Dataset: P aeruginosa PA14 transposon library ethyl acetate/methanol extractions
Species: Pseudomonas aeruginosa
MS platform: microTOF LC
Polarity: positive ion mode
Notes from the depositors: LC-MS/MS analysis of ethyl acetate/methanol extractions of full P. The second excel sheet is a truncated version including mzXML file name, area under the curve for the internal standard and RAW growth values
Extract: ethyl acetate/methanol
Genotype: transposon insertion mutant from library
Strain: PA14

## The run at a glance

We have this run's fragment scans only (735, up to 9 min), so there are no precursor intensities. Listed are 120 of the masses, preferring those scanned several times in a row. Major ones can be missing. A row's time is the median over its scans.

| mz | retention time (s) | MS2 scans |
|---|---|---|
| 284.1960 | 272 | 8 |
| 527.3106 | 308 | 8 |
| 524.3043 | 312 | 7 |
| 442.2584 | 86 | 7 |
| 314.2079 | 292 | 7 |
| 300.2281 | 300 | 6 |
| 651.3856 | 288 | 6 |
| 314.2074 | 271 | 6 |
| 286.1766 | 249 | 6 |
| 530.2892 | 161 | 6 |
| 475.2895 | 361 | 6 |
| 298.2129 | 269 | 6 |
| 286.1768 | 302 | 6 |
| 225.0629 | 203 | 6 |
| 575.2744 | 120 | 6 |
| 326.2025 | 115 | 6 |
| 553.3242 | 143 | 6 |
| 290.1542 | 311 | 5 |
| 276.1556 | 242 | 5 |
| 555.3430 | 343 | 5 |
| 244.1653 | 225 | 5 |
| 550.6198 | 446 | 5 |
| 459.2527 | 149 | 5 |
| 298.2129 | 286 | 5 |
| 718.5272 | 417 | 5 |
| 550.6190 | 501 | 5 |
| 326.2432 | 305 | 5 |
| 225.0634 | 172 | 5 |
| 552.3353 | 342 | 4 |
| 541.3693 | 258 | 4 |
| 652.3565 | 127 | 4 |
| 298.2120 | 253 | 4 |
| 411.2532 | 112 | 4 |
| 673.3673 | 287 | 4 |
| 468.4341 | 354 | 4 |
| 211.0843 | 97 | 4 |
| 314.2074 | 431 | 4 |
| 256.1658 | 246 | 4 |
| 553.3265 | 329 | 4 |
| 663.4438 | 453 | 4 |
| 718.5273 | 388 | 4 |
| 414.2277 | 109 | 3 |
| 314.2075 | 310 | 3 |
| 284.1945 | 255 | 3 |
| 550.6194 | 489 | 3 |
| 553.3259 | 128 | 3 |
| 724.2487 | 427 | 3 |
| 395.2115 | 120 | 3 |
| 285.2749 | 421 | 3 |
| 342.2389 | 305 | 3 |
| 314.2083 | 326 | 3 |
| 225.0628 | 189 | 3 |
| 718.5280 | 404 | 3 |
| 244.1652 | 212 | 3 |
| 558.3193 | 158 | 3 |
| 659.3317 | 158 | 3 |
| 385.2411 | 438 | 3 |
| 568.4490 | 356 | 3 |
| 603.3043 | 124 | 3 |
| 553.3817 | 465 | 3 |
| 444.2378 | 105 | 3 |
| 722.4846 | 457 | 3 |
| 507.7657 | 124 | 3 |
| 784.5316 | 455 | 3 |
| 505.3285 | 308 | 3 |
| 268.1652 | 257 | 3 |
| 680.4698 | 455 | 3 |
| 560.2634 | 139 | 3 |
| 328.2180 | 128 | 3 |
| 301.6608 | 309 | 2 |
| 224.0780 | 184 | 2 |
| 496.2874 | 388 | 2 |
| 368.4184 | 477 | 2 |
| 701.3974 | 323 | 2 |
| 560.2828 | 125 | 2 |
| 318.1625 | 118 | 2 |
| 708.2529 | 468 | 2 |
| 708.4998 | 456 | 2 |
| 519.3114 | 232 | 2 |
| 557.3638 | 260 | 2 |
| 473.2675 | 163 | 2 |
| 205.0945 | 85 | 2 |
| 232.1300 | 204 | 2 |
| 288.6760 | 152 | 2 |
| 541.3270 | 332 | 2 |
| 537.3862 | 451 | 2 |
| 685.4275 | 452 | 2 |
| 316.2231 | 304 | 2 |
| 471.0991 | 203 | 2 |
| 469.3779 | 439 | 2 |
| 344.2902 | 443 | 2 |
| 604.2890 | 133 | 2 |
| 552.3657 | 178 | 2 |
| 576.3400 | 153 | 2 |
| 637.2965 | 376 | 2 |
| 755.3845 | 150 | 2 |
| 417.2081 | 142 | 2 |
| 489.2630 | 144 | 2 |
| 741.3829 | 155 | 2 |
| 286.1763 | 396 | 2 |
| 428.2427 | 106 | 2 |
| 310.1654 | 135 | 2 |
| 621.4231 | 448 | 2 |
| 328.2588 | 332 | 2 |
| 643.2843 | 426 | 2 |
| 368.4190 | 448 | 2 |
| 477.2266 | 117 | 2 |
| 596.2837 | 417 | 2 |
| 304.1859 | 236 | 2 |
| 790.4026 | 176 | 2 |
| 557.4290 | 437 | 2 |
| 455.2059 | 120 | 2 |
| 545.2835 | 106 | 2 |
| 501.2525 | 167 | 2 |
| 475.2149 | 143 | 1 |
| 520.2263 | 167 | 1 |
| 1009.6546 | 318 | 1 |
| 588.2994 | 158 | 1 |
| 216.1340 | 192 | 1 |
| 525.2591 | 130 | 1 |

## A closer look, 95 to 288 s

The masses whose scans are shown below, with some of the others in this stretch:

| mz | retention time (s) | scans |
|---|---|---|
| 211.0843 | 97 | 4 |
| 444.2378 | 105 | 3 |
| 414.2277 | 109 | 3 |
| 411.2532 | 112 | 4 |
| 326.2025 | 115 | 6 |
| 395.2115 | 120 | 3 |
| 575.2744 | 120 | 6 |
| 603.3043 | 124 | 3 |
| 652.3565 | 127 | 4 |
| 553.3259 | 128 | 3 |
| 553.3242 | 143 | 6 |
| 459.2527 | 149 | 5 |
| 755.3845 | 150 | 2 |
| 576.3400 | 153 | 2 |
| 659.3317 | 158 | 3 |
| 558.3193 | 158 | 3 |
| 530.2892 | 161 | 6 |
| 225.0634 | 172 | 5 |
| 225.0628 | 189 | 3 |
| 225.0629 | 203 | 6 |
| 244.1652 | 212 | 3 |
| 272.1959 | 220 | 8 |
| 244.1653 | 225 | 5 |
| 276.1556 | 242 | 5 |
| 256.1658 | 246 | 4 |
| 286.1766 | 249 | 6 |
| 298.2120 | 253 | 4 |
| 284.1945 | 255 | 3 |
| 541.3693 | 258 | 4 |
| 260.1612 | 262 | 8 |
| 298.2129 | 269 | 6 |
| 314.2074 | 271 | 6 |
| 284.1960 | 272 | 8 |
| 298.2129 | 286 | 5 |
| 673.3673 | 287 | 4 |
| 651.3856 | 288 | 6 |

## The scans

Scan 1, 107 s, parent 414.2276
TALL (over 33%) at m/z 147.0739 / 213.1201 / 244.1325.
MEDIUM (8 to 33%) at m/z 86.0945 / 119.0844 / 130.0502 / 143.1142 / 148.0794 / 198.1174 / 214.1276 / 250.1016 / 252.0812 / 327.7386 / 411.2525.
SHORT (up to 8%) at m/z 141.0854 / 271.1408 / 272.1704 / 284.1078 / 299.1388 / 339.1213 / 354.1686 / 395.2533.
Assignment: Tentative composition C24H32NO5+. Another ion of the same compound would help confirm this. Much of the strong signal is not assigned to this ion.

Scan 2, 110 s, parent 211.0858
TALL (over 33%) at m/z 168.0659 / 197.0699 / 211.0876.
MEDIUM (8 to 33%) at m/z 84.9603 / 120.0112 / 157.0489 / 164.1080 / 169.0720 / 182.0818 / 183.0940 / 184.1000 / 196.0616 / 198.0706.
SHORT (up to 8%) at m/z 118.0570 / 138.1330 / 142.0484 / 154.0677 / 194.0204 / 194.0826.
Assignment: Tentative composition C13H11N2O+. This scan alone may not settle the call.

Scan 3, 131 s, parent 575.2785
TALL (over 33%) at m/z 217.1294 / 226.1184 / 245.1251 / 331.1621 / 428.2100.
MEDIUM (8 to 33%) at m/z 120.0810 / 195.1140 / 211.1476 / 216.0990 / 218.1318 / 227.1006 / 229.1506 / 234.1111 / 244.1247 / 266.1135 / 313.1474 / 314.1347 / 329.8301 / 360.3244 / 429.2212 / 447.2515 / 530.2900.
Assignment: Tentative composition C27H39N6O8+. This scan alone may not settle the call. Estimated probability 0.62.
Fragment ions: 314.1347: C13H20N3O6+; 266.1135: C12H16N3O4+; 245.1251: C9H17N4O4+; 244.1247: C5H18N5O6+; 226.1184: C10H16N3O3+; 217.1294: C8H17N4O3+; 216.0990: C8H14N3O4+; 211.1476: C16H19+; 195.1140: C10H15N2O2+; 120.0810: C8H10N+
Possible structures for C27H38N6O8 [M+H]+ (probability): NC(=O)CCC(NC(=O)C1CCCN1C(=O)C1CCCN1C(=O)C(N)Cc1ccccc1)C(=O)NC(CO)C(=O)O (41%); other (59%)

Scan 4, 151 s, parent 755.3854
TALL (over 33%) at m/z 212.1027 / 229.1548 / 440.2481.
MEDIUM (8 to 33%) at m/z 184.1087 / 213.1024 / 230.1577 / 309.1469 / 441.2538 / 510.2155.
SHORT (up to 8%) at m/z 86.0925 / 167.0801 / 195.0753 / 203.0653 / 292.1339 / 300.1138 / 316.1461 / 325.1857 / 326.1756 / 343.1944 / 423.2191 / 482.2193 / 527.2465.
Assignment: C33H55N8O12+; most likely C33H54N8O12 as [M+H]+. No structure assigned. Estimated probability 0.88.
Fragment ions: 229.1548: C11H21N2O3+; 213.1024: C13H13N2O+; 212.1027: C9H14N3O3+; 184.1087: C8H14N3O2+

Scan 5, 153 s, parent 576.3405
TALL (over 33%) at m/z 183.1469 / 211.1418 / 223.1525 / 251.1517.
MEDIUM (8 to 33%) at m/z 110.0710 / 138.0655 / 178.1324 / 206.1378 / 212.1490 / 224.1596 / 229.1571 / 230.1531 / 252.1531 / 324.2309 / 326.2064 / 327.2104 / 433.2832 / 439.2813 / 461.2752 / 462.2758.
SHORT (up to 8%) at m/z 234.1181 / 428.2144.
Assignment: Tentative composition C29H46N5O7+. Another ion of the same compound would help confirm this. Estimated probability 0.88.
Fragment ions: 461.2752: C24H37N4O5+; 234.1181: C7H16N5O4+; 230.1531: C15H20NO+; 224.1596: C8H22N3O4+; 212.1490: C9H18N5O+; 178.1324: C10H16N3+; 138.0655: C6H8N3O+; 110.0710: C5H8N3+

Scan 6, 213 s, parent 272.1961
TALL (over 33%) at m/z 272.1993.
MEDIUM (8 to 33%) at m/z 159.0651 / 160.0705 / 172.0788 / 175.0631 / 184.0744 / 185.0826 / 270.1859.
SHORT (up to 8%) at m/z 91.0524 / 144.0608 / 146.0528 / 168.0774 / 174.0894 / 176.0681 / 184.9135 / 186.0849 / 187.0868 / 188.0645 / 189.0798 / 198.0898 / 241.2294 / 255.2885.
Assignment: Likely magnesium adduct ion: MgC13H27N3Na+. This scan alone may not settle the call. Estimated probability 0.65.

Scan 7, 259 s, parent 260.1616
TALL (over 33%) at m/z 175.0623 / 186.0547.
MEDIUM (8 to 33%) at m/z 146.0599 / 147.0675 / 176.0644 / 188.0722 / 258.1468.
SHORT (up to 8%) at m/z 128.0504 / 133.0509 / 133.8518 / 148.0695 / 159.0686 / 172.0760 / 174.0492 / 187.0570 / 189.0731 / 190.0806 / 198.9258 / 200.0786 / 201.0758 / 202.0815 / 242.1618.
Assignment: C16H22NO2+; most likely C16H21NO2 as [M+H]+. No structure assigned. Estimated probability 0.76.
Fragment ions: 188.0722: C11H10NO2+ (loss of C5H12); 172.0760: C11H10NO+ (loss of C5H12O); 146.0599: C9H8NO+
Possible structures for C16H21NO2 [M+H]+ (probability): 2-heptyl-3-hydroxy-4(1H)-Quinolone, CCCCCCCc1nc2ccccc2c(O)c1O (25%); other (75%)

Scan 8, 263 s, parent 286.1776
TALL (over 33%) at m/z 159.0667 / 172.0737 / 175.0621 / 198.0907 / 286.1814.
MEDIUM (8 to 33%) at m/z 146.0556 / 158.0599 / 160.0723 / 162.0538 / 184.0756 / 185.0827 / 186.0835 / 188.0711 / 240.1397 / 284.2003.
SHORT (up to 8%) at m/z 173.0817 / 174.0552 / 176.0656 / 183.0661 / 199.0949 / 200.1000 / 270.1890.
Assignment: [M+H]+ of C18H23NO2; best candidate, uncertain: 1-hydroxy-2-(non-1-en-1-yl)quinolin-4-one, CCCCCCCC=Cc1cc(=O)c2ccccc2n1O. Estimated probability 0.57. Likely class: Quinolines and derivatives.
Fragment ions: 286.1814: precursor; 240.1397: C16H18NO+ (loss of C2H6O); 198.0907: C13H12NO+ (loss of C5H12O); 188.0711: C11H10NO2+ (loss of C7H14); 184.0756: C12H10NO+; 174.0552: C10H8NO2+; 172.0737: C11H10NO+; 162.0538: C9H8NO2+; 158.0599: C10H8NO+
Possible structures for C18H23NO2 [M+H]+ (probability): 1-hydroxy-2-(non-1-en-1-yl)quinolin-4-one, CCCCCCCC=Cc1cc(=O)c2ccccc2n1O (57%); CCCCCC=CCc1c(C)c(O)c2ccccc2[n+]1[O-] (13%); other (30%)

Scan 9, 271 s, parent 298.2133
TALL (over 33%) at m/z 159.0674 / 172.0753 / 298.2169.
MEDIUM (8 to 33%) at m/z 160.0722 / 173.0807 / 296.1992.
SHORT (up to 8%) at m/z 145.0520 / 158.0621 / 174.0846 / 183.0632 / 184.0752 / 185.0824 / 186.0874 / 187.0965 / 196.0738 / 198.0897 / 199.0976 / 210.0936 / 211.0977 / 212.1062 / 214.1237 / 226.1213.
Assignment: [M+H]+ of C20H27NO; a weak lead is CCCCCCCCC=CCc1cc(=O)c2ccccc2[nH]1 or something close to it. Estimated probability 0.52. Likely class: Quinolines and derivatives.
Fragment ions: 298.2169: precursor; 198.0897: C13H12NO+; 184.0752: C12H10NO+; 172.0753: C11H10NO+

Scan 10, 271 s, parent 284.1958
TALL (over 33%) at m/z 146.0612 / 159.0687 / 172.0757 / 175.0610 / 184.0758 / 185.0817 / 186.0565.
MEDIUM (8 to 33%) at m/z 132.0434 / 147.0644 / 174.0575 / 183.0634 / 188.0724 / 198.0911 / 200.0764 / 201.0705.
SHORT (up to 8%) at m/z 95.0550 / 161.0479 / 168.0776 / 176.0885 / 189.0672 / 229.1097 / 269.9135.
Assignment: Likely calcium adduct ion: CaC13H30N3O+. Estimated probability 0.91.

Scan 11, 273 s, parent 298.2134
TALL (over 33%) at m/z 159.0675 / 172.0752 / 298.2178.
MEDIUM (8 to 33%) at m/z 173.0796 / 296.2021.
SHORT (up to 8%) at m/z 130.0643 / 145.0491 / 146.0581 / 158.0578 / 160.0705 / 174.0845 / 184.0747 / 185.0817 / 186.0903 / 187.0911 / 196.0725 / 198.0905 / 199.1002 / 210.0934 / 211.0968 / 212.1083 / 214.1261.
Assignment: [M+H]+ of C20H27NO; a weak lead is CCCCCCCCC=CCc1cc(=O)c2ccccc2[nH]1 or something close to it. Estimated probability 0.52. Likely class: Quinolines and derivatives.
Fragment ions: 298.2178: precursor; 212.1083: C14H14NO+ (loss of C6H14); 198.0905: C13H12NO+; 186.0903: C12H12NO+; 184.0747: C12H10NO+; 172.0752: C11H10NO+

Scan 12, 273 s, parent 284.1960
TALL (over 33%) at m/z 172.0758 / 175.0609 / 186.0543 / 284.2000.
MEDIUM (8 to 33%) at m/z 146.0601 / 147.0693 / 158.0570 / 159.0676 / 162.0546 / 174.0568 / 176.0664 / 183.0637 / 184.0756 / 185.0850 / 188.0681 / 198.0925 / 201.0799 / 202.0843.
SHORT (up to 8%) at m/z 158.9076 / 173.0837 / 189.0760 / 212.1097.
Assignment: Likely calcium adduct ion: CaC13H30N3O+. Estimated probability 0.91.

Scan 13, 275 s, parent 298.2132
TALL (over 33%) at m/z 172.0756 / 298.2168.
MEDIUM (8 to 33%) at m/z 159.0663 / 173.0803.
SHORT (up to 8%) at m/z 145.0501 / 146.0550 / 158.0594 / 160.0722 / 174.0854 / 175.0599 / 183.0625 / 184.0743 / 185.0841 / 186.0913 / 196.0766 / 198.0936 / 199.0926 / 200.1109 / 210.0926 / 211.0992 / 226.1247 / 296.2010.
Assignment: [M+H]+ of C20H27NO; a weak lead is CCCCCCCCC=CCc1cc(=O)c2ccccc2[nH]1 or something close to it. Estimated probability 0.51. Likely class: Quinolines and derivatives.
Fragment ions: 298.2168: precursor; 198.0936: C13H12NO+; 172.0756: C11H10NO+; 158.0594: C10H8NO+

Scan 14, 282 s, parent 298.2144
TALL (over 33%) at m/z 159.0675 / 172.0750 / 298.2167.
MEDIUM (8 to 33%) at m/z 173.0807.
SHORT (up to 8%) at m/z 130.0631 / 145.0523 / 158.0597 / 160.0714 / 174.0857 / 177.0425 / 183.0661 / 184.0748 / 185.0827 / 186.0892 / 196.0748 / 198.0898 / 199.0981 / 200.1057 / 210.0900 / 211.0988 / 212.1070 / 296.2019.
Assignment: [M+H]+ of C20H27NO; a weak lead is CCCCCCCCC=CCc1cc(=O)c2ccccc2[nH]1 or something close to it. Estimated probability 0.53. Likely class: Quinolines and derivatives.
Fragment ions: 298.2167: precursor; 198.0898: C13H12NO+; 186.0892: C12H12NO+; 184.0748: C12H10NO+; 172.0750: C11H10NO+; 158.0597: C10H8NO+

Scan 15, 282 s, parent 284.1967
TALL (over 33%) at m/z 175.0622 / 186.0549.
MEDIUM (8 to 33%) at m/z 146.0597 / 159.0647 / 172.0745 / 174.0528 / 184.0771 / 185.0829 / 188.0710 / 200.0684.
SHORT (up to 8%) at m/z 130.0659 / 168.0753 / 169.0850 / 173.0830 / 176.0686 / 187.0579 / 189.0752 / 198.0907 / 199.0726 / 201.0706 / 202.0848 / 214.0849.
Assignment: Likely calcium adduct ion: CaC13H30N3O+. Estimated probability 0.91.

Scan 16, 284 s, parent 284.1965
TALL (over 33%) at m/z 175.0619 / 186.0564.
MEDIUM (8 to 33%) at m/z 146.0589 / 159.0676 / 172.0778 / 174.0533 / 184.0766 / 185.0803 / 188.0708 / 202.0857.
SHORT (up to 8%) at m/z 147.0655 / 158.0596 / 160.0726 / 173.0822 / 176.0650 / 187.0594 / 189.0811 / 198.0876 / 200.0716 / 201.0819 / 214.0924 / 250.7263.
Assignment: Likely calcium adduct ion: CaC13H30N3O+. Estimated probability 0.91.

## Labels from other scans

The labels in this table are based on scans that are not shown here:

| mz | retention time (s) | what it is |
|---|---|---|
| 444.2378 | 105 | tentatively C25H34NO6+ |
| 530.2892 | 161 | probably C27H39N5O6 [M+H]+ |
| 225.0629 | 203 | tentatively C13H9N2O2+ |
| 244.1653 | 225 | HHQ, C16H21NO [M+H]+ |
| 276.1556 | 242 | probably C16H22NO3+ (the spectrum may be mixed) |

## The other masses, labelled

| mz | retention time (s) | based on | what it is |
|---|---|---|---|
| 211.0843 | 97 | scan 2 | tentatively C13H11N2O+ |
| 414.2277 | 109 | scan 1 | tentatively C24H32NO5+ (the spectrum may be mixed) |
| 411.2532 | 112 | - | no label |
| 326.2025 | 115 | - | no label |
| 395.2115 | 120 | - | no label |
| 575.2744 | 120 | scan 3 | tentatively C27H39N6O8+ |
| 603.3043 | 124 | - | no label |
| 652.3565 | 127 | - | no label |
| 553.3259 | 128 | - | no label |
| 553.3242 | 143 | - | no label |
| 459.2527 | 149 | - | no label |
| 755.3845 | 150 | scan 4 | probably C33H54N8O12 [M+H]+ |
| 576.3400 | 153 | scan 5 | tentatively C29H46N5O7+ |
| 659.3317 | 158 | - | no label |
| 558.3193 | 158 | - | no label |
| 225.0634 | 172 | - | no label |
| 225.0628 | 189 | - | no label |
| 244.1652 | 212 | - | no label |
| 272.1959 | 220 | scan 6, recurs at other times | probably a magnesium adduct ion (perhaps background, or a peak's tail) |
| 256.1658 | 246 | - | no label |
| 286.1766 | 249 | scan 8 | tentatively 1-hydroxy-2-(non-1-en-1-yl)quinolin-4-one, C18H23NO2 [M+H]+ |
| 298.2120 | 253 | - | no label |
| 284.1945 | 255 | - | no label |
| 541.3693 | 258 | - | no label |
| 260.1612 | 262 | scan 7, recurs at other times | probably C16H21NO2 [M+H]+ (perhaps background, or a peak's tail) |
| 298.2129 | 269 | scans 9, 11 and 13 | tentatively CCCCCCCCC=CCc1cc(=O)c2ccccc2[nH]1 or an isomer, C20H27NO [M+H]+ |
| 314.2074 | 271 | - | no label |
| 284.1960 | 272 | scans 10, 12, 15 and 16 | probably a calcium adduct ion |
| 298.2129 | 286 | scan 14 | tentatively CCCCCCCCC=CCc1cc(=O)c2ccccc2[nH]1 or an isomer, C20H27NO [M+H]+ |
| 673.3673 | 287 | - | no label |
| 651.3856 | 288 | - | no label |